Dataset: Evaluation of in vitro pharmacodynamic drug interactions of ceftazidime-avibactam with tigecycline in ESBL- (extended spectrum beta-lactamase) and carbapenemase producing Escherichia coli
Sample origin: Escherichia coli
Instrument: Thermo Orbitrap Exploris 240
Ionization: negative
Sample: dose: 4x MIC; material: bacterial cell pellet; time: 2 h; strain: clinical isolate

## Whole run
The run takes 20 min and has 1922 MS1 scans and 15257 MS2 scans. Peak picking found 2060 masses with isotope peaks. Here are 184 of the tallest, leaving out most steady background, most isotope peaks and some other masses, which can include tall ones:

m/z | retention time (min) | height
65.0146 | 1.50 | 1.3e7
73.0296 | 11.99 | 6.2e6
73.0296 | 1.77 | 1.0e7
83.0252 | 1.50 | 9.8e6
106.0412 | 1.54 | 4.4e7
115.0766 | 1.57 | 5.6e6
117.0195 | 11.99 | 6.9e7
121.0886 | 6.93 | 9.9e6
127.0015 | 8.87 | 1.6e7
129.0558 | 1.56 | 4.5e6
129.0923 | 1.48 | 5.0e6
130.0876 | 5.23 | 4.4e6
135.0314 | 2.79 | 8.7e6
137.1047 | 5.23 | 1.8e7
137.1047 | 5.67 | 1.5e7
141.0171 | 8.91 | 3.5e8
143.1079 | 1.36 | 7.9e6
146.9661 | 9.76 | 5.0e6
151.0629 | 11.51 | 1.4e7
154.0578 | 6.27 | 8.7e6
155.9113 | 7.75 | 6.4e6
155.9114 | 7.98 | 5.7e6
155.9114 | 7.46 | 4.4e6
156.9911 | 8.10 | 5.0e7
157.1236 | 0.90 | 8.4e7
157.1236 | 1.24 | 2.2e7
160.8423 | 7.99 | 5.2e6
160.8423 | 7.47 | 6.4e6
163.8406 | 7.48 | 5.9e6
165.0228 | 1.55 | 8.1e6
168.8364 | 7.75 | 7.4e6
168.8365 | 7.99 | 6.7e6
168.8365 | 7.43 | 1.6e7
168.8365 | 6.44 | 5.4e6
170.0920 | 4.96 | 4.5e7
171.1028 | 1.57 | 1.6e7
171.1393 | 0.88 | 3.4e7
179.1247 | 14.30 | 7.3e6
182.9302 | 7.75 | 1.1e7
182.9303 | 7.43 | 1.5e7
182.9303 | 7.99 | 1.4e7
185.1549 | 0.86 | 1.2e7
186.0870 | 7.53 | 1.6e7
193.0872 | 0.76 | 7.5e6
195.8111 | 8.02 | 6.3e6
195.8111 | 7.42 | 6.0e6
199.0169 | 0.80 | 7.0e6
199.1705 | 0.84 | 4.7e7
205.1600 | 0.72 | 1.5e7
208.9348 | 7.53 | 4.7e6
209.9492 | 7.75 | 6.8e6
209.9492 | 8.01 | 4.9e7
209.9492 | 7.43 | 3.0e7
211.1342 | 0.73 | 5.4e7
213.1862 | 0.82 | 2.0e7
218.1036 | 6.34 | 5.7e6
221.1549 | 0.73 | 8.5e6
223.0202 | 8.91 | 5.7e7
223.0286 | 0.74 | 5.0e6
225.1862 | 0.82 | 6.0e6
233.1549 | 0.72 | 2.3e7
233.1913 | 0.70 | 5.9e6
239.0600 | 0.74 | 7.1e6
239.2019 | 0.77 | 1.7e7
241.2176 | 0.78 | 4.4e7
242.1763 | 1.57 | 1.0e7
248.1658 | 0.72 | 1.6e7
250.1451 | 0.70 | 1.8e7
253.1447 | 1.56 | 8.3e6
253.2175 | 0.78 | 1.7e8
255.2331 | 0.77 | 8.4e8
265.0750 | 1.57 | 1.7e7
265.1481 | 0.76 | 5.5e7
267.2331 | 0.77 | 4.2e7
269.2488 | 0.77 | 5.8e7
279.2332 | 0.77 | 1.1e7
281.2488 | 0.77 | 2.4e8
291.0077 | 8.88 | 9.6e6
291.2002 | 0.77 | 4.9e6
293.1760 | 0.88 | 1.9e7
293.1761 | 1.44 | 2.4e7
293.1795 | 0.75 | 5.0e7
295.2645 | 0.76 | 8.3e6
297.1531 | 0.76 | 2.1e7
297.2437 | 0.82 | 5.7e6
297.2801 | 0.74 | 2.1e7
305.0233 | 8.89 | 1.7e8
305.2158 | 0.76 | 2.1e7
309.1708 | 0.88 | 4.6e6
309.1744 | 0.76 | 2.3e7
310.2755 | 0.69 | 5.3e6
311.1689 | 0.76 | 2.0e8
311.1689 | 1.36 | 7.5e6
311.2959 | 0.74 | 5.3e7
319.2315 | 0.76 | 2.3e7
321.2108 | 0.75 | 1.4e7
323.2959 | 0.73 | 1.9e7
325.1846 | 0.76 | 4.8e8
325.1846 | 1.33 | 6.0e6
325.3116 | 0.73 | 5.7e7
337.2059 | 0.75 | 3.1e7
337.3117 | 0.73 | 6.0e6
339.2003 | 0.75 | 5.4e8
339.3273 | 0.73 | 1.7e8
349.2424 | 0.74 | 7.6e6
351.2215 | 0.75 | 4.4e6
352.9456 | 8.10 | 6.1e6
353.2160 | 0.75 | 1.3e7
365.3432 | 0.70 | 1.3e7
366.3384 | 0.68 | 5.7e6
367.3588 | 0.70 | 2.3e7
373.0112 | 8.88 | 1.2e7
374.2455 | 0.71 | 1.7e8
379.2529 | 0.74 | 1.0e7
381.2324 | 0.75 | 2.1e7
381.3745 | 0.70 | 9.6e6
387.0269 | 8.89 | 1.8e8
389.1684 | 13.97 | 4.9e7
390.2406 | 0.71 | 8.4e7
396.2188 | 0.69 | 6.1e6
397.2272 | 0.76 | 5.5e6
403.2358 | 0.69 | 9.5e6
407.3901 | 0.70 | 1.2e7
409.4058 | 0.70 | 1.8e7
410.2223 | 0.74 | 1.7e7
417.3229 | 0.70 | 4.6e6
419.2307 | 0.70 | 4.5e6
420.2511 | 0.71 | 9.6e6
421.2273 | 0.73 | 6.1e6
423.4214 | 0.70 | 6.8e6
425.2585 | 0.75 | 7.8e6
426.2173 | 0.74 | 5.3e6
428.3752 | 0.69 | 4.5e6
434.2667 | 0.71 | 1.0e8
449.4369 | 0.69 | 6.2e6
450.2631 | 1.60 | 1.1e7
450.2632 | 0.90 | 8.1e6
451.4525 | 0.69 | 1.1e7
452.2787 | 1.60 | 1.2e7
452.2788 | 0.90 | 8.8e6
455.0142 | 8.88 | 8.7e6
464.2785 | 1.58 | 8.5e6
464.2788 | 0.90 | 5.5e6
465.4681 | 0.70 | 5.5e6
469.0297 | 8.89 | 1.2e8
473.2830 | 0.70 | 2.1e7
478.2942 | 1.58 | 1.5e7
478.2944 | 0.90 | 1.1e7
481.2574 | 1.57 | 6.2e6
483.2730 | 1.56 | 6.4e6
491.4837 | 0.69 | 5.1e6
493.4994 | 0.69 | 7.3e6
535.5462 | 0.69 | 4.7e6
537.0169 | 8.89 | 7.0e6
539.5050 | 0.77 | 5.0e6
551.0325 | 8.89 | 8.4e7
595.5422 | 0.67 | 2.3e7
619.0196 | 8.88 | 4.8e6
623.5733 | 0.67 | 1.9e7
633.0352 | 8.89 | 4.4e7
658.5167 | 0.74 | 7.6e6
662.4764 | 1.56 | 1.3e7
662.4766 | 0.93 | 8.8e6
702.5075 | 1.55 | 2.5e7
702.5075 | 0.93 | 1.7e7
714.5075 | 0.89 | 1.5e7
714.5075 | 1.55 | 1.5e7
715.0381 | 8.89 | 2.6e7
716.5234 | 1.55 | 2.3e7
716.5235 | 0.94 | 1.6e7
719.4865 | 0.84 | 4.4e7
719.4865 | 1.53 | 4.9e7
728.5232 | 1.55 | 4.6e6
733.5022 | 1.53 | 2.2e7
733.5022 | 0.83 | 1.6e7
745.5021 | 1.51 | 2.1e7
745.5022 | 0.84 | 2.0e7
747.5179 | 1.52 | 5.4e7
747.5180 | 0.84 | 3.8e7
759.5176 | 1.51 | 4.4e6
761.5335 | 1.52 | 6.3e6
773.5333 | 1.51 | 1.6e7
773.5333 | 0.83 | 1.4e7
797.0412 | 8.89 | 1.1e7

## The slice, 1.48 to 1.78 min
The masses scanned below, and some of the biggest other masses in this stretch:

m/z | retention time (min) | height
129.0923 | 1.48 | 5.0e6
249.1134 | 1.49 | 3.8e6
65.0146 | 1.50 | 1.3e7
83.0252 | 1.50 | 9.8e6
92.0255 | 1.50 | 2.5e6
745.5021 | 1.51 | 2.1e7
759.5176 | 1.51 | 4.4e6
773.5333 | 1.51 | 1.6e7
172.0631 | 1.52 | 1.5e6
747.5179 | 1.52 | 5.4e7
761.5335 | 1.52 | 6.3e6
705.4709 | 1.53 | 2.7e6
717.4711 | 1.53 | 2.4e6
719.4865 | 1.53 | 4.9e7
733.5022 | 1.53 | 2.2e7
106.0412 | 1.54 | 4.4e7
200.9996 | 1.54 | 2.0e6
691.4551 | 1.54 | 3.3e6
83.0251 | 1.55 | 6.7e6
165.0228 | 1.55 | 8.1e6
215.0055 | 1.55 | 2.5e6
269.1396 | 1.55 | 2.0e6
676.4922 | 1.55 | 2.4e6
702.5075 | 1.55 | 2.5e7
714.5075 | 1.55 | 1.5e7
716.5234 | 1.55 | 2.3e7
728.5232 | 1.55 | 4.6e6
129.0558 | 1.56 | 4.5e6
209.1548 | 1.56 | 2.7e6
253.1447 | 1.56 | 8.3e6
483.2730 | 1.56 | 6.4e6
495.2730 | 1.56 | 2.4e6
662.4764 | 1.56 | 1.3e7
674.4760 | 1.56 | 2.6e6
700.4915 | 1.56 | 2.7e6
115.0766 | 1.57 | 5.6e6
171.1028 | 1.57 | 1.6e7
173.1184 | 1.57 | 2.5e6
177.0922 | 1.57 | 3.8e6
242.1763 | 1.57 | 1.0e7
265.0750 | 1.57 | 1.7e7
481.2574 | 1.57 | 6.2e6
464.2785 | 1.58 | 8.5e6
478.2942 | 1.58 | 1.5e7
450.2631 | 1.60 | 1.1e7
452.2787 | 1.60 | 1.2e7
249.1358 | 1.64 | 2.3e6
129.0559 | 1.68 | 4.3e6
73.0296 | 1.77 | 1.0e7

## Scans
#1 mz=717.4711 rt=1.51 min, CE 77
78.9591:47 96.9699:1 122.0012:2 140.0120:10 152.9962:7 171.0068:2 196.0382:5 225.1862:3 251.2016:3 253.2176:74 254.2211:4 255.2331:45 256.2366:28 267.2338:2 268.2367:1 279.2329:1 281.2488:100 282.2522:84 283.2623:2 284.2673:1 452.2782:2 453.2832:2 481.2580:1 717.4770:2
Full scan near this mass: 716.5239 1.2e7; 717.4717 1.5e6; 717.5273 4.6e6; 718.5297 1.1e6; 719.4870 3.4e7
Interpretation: Composition C38H70O10P-; not identified further. Confidence 1.00.
Peak assignments: 78.9591 = O3P-; 152.9962 = C3H6O5P-; 253.2176 = C16H29O2-; 255.2331 = C16H31O2-; 281.2488 = C18H33O2-; 717.4770 = C38H70O10P- precursor

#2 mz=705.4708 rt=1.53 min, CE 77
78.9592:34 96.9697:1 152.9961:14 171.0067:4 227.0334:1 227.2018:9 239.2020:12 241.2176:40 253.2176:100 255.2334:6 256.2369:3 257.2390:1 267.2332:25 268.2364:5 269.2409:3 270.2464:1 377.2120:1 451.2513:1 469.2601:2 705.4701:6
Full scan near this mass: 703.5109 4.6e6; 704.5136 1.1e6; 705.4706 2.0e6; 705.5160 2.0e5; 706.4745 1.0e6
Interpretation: Lipid: PG 15:0_16:1 (C37H71O10P, [M-H]-).
Peak assignments: 78.9592 = O3P-; 152.9961 = C3H6O5P-; 171.0067 = C3H8O6P-; 227.2018 = C14H27O2-; 239.2020 = C15H27O2-; 241.2176 = C15H29O2-; 253.2176 = C16H29O2-; 255.2334 = C16H31O2-; 267.2332 = C17H31O2-; 705.4701 = C37H70O10P- precursor

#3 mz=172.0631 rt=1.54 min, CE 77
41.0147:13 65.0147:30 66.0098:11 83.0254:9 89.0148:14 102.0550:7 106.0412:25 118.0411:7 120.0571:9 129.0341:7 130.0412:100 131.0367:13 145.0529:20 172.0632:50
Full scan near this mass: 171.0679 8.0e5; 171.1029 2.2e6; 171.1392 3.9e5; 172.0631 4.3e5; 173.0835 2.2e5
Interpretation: Composition C8H6N5-; not identified further. Confidence 1.00.
Peak assignments: 65.0147 = C3HN2-; 106.0412 = C5H4N3- loss of C3H2N2; 118.0411 = C6H4N3- loss of C2H2N2; 130.0412 = C7H4N3- loss of CH2N2; 145.0529 = C7H5N4- loss of HCN; 172.0632 = C8H6N5- precursor

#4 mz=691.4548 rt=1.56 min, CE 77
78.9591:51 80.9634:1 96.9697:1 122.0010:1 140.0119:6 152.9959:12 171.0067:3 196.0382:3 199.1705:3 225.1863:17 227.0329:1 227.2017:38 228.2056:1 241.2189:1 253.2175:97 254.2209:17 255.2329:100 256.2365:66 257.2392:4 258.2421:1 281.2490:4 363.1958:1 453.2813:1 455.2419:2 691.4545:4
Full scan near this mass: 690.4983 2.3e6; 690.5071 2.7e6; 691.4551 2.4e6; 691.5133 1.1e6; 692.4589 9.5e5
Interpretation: phosphatidylglycerol (or its isomer BMP); PG 30:1; C36H69O10P; [M-H]-.
Peak assignments: 78.9591 = O3P-; 152.9959 = C3H6O5P-; 225.1863 = C14H25O2-; 227.2017 = C14H27O2-; 253.2175 = C16H29O2-; 255.2329 = C16H31O2-; 691.4545 = C36H68O10P- precursor

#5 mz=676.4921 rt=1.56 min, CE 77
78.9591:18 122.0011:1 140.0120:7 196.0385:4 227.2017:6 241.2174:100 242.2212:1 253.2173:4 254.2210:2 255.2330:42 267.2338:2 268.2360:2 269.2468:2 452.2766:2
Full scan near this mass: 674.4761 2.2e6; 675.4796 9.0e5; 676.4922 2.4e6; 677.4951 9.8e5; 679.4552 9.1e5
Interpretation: PE 15:0_16:0, C36H72NO8P, [M-H]-; phosphatidylethanolamine by its class-specific fragments.
Peak assignments: 78.9591 = O3P-; 140.0120 = C2H7NO4P-; 227.2017 = C14H27O2-; 241.2174 = C15H29O2-; 255.2330 = C16H31O2-

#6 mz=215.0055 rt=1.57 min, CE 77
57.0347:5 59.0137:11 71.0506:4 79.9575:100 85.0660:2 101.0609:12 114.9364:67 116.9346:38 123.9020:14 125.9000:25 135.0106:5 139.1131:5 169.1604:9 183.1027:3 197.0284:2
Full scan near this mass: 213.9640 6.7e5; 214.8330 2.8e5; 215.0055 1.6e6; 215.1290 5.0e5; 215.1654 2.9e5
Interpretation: Likely inorganic or metal-containing ion. Confidence 0.80.

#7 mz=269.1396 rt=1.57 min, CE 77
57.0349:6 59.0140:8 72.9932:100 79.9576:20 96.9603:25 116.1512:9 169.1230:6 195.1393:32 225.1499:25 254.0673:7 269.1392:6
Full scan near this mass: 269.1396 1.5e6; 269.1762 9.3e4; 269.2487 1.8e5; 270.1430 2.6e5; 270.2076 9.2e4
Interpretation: Ion C14H21O5-, likely [M-H]- of C14H22O5; structure open. Confidence 0.96.
Peak assignments: 57.0349 = C3H5O-; 59.0140 = C2H3O2-; 72.9932 = C2HO3-; 169.1230 = C10H17O2-; 195.1393 = C12H19O2- loss of C2H2O3; 225.1499 = C13H21O3- loss of CO2; 269.1392 = C14H21O5- precursor
Possible structures for C14H22O5 [M-H]- (probability): 50% O=C(O)C(O)C(C(=O)O)C12CCCCC1CCCC2; 5% O=C(O)C(O)C(C(=O)O)C1CCCC2CCCCC21; 45% something else

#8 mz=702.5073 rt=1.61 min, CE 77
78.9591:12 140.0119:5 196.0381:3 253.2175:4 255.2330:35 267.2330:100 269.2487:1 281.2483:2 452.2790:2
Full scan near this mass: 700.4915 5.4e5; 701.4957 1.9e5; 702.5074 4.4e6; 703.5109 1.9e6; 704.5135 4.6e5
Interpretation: PE 16:0_17:1, C38H74NO8P, [M-H]-; phosphatidylethanolamine by its class-specific fragments. Chain lengths come from the fragments; sn-positions and double-bond positions are open.
Peak assignments: 78.9591 = O3P-; 140.0119 = C2H7NO4P-; 253.2175 = C16H29O2-; 255.2330 = C16H31O2-; 267.2330 = C17H31O2-

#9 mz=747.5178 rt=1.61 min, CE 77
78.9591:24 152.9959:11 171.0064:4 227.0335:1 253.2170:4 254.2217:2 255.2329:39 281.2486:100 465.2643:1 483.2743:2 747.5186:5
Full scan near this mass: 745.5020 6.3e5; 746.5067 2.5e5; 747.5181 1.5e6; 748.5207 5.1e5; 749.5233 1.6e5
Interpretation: PG 16:0_18:1, C40H77O10P, [M-H]-; phosphatidylglycerol (or its isomer BMP) by its class-specific fragments.
Peak assignments: 78.9591 = O3P-; 152.9959 = C3H6O5P-; 255.2329 = C16H31O2-; 281.2486 = C18H33O2-; 747.5186 = C40H76O10P- precursor

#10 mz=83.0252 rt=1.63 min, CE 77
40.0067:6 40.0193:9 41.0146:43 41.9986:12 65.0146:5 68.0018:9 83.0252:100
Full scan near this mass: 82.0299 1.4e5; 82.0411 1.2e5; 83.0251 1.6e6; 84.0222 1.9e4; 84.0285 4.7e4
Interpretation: Composition C3H3N2O-; not identified further. Confidence 1.00.
Peak assignments: 40.0193 = C2H2N- loss of HNCO; 41.9986 = CNO- loss of C2H3N; 65.0146 = C3HN2- loss of H2O; 68.0018 = C2N2O-•; 83.0252 = C3H3N2O- precursor

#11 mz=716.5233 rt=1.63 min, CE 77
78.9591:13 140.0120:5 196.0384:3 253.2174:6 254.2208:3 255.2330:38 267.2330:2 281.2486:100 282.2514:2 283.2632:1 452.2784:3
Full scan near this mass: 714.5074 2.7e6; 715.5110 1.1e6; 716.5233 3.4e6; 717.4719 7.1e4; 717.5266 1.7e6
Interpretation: The fragments point to phosphatidylethanolamine: PE 16:0_18:1, C39H76NO8P, [M-H]-. Chain lengths come from the fragments; sn-positions and double-bond positions are open.
Peak assignments: 78.9591 = O3P-; 140.0120 = C2H7NO4P-; 253.2174 = C16H29O2-; 255.2330 = C16H31O2-; 281.2486 = C18H33O2-

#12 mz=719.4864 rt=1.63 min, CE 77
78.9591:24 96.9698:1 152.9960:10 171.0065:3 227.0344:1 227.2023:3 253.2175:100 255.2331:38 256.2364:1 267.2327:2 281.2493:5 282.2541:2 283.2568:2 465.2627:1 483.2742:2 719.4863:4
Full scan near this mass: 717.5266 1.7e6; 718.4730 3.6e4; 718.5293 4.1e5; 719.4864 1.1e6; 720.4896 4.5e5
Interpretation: Level 3: PG 16:0_16:1 | C38H73O10P | [M-H]-. Chain lengths come from the fragments; sn-positions and double-bond positions are open.
Peak assignments: 78.9591 = O3P-; 152.9960 = C3H6O5P-; 253.2175 = C16H29O2-; 255.2331 = C16H31O2-; 281.2493 = C18H33O2-; 719.4863 = C38H72O10P- precursor

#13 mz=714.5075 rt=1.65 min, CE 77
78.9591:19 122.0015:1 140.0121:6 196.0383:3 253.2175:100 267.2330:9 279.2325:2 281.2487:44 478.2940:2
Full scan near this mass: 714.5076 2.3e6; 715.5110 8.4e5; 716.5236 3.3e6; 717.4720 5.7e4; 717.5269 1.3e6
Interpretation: The fragments point to phosphatidylethanolamine: PE 16:1_18:1, C39H74NO8P, [M-H]-.
Peak assignments: 78.9591 = O3P-; 140.0121 = C2H7NO4P-; 253.2175 = C16H29O2-; 267.2330 = C17H31O2-; 281.2487 = C18H33O2-

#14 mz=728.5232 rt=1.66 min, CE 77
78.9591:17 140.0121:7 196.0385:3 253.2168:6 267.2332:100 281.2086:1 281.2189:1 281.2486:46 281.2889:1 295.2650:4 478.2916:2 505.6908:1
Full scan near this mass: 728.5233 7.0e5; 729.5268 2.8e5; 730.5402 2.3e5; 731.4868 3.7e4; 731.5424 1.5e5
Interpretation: phosphatidylethanolamine; PE 17:1_18:1; C40H76NO8P; [M-H]-.
Peak assignments: 78.9591 = O3P-; 140.0121 = C2H7NO4P-; 253.2168 = C16H29O2-; 267.2332 = C17H31O2-; 281.2486 = C18H33O2-; 295.2650 = C19H35O2-

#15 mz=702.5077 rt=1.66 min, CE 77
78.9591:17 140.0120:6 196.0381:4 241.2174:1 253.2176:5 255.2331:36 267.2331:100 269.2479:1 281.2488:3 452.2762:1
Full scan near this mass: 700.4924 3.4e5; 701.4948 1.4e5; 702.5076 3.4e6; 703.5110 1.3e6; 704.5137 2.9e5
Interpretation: Level 3: PE 16:0_17:1 | C38H74NO8P | [M-H]-.
Peak assignments: 78.9591 = O3P-; 140.0120 = C2H7NO4P-; 253.2176 = C16H29O2-; 255.2331 = C16H31O2-; 267.2331 = C17H31O2-

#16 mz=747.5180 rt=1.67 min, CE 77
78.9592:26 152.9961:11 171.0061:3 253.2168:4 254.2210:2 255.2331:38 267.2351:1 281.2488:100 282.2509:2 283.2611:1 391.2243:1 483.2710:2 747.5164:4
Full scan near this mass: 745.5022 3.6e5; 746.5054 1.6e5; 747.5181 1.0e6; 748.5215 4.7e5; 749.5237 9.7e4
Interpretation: Fragments are those of a phosphatidylglycerol (or its isomer BMP). Mass fits PG 16:0_18:1, C40H77O10P, as [M-H]-.
Peak assignments: 78.9592 = O3P-; 152.9961 = C3H6O5P-; 255.2331 = C16H31O2-; 281.2488 = C18H33O2-; 747.5164 = C40H76O10P- precursor

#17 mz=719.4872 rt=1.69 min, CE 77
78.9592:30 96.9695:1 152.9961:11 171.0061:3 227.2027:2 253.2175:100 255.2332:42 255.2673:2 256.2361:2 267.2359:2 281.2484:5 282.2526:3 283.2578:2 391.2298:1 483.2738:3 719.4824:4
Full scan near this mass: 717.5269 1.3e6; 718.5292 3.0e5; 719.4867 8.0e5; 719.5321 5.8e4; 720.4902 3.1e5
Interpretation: Lipid: PG 16:0_16:1 (C38H73O10P, [M-H]-). Chain lengths come from the fragments; sn-positions and double-bond positions are open.
Peak assignments: 78.9592 = O3P-; 152.9961 = C3H6O5P-; 253.2175 = C16H29O2-; 255.2332 = C16H31O2-; 281.2484 = C18H33O2-; 719.4824 = C38H72O10P- precursor

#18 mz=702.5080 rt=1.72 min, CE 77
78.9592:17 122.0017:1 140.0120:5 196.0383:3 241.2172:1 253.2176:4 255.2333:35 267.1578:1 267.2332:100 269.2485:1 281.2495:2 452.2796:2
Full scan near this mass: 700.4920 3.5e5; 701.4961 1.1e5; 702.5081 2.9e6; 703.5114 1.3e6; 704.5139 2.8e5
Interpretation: phosphatidylethanolamine; PE 16:0_17:1; C38H74NO8P; [M-H]-.
Peak assignments: 78.9592 = O3P-; 140.0120 = C2H7NO4P-; 253.2176 = C16H29O2-; 255.2333 = C16H31O2-; 267.2332 = C17H31O2-

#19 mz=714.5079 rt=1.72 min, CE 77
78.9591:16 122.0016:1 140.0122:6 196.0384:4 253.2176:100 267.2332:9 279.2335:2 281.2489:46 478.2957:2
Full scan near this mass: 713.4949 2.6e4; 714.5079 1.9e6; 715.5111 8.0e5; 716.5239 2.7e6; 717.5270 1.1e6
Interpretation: PE 16:1_18:1, C39H74NO8P, [M-H]-; phosphatidylethanolamine by its class-specific fragments.
Peak assignments: 78.9591 = O3P-; 140.0122 = C2H7NO4P-; 253.2176 = C16H29O2-; 267.2332 = C17H31O2-; 281.2489 = C18H33O2-

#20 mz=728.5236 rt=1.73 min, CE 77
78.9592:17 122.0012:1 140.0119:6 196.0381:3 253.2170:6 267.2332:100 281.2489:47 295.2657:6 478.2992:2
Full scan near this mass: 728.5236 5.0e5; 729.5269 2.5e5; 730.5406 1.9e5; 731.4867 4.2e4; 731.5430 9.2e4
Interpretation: The fragments point to phosphatidylethanolamine: PE 17:1_18:1, C40H76NO8P, [M-H]-. Chain lengths come from the fragments; sn-positions and double-bond positions are open.
Peak assignments: 78.9592 = O3P-; 140.0119 = C2H7NO4P-; 253.2170 = C16H29O2-; 267.2332 = C17H31O2-; 281.2489 = C18H33O2-; 295.2657 = C19H35O2-

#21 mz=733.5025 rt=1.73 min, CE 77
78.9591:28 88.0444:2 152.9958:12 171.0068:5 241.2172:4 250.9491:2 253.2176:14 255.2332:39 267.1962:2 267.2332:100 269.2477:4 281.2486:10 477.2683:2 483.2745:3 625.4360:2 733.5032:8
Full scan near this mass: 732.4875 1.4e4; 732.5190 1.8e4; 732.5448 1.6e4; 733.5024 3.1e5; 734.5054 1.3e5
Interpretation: [M-H]- of PG 16:0_17:1, C39H75O10P (rule-based lipid annotation).
Peak assignments: 78.9591 = O3P-; 152.9958 = C3H6O5P-; 171.0068 = C3H8O6P-; 253.2176 = C16H29O2-; 255.2332 = C16H31O2-; 267.2332 = C17H31O2-; 281.2486 = C18H33O2-; 733.5032 = C39H74O10P- precursor

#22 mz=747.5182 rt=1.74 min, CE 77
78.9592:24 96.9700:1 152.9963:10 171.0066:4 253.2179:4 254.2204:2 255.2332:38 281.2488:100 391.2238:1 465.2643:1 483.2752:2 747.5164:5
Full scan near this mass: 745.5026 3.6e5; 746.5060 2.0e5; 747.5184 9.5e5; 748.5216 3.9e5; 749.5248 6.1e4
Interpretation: Fragments are those of a phosphatidylglycerol (or its isomer BMP). Mass fits PG 16:0_18:1, C40H77O10P, as [M-H]-.
Peak assignments: 78.9592 = O3P-; 152.9963 = C3H6O5P-; 253.2179 = C16H29O2-; 255.2332 = C16H31O2-; 281.2488 = C18H33O2-; 747.5164 = C40H76O10P- precursor

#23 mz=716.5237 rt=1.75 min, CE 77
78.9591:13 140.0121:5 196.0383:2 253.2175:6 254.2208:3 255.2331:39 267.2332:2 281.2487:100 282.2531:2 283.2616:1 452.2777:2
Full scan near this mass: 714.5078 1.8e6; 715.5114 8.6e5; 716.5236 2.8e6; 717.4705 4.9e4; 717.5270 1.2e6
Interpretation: Level 3: PE 16:0_18:1 | C39H76NO8P | [M-H]-.
Peak assignments: 78.9591 = O3P-; 140.0121 = C2H7NO4P-; 253.2175 = C16H29O2-; 255.2331 = C16H31O2-; 281.2487 = C18H33O2-

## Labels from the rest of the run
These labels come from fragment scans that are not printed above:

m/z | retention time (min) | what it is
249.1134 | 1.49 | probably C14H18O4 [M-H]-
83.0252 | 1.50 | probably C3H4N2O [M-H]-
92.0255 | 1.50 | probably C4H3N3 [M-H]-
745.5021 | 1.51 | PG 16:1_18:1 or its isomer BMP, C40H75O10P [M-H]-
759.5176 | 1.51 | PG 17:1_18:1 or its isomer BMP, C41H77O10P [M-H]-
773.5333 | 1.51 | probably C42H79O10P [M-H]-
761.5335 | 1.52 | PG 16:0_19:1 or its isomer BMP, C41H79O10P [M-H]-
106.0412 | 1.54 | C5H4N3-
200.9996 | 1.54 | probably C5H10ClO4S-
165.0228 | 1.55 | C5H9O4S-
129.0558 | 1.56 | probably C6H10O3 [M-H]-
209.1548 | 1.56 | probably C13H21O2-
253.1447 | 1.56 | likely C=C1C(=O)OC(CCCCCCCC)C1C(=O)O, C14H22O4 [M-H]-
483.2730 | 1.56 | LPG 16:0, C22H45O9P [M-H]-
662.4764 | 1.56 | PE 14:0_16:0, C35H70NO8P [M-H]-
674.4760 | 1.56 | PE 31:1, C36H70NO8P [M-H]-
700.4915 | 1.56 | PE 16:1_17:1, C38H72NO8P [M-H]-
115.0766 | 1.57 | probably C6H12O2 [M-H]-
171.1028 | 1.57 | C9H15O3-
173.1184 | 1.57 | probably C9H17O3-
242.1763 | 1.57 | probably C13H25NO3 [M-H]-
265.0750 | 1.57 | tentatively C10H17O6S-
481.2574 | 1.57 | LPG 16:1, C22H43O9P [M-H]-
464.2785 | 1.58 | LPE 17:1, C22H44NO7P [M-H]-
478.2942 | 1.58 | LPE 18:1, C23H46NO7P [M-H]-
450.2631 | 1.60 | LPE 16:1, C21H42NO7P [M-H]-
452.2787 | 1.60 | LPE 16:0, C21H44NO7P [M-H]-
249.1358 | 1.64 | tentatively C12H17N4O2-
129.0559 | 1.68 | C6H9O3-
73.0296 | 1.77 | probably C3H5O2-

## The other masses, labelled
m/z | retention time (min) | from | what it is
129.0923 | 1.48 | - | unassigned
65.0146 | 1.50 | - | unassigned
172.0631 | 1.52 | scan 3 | C8H6N5-
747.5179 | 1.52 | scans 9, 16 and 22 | PG 16:0_18:1 or its isomer BMP, C40H77O10P [M-H]-
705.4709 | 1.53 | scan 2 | PG 15:0_16:1 or its isomer BMP, C37H71O10P [M-H]-
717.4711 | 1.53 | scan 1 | C38H70O10P-
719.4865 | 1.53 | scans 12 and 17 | PG 16:0_16:1 or its isomer BMP, C38H73O10P [M-H]-
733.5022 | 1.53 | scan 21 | PG 16:0_17:1 or its isomer BMP, C39H75O10P [M-H]-
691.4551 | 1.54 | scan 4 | PG 30:1 or its isomer BMP, C36H69O10P [M-H]-
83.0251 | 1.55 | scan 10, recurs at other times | C3H3N2O- (perhaps background, or a peak's tail)
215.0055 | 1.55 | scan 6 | probably an inorganic or metal-containing ion
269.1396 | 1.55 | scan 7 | probably C14H22O5 [M-H]-
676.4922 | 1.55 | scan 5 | PE 15:0_16:0, C36H72NO8P [M-H]-
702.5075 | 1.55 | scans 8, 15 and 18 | PE 16:0_17:1, C38H74NO8P [M-H]-
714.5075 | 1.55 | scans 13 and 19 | PE 16:1_18:1, C39H74NO8P [M-H]-
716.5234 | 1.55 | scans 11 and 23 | PE 16:0_18:1, C39H76NO8P [M-H]-
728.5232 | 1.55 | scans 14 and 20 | PE 17:1_18:1, C40H76NO8P [M-H]-
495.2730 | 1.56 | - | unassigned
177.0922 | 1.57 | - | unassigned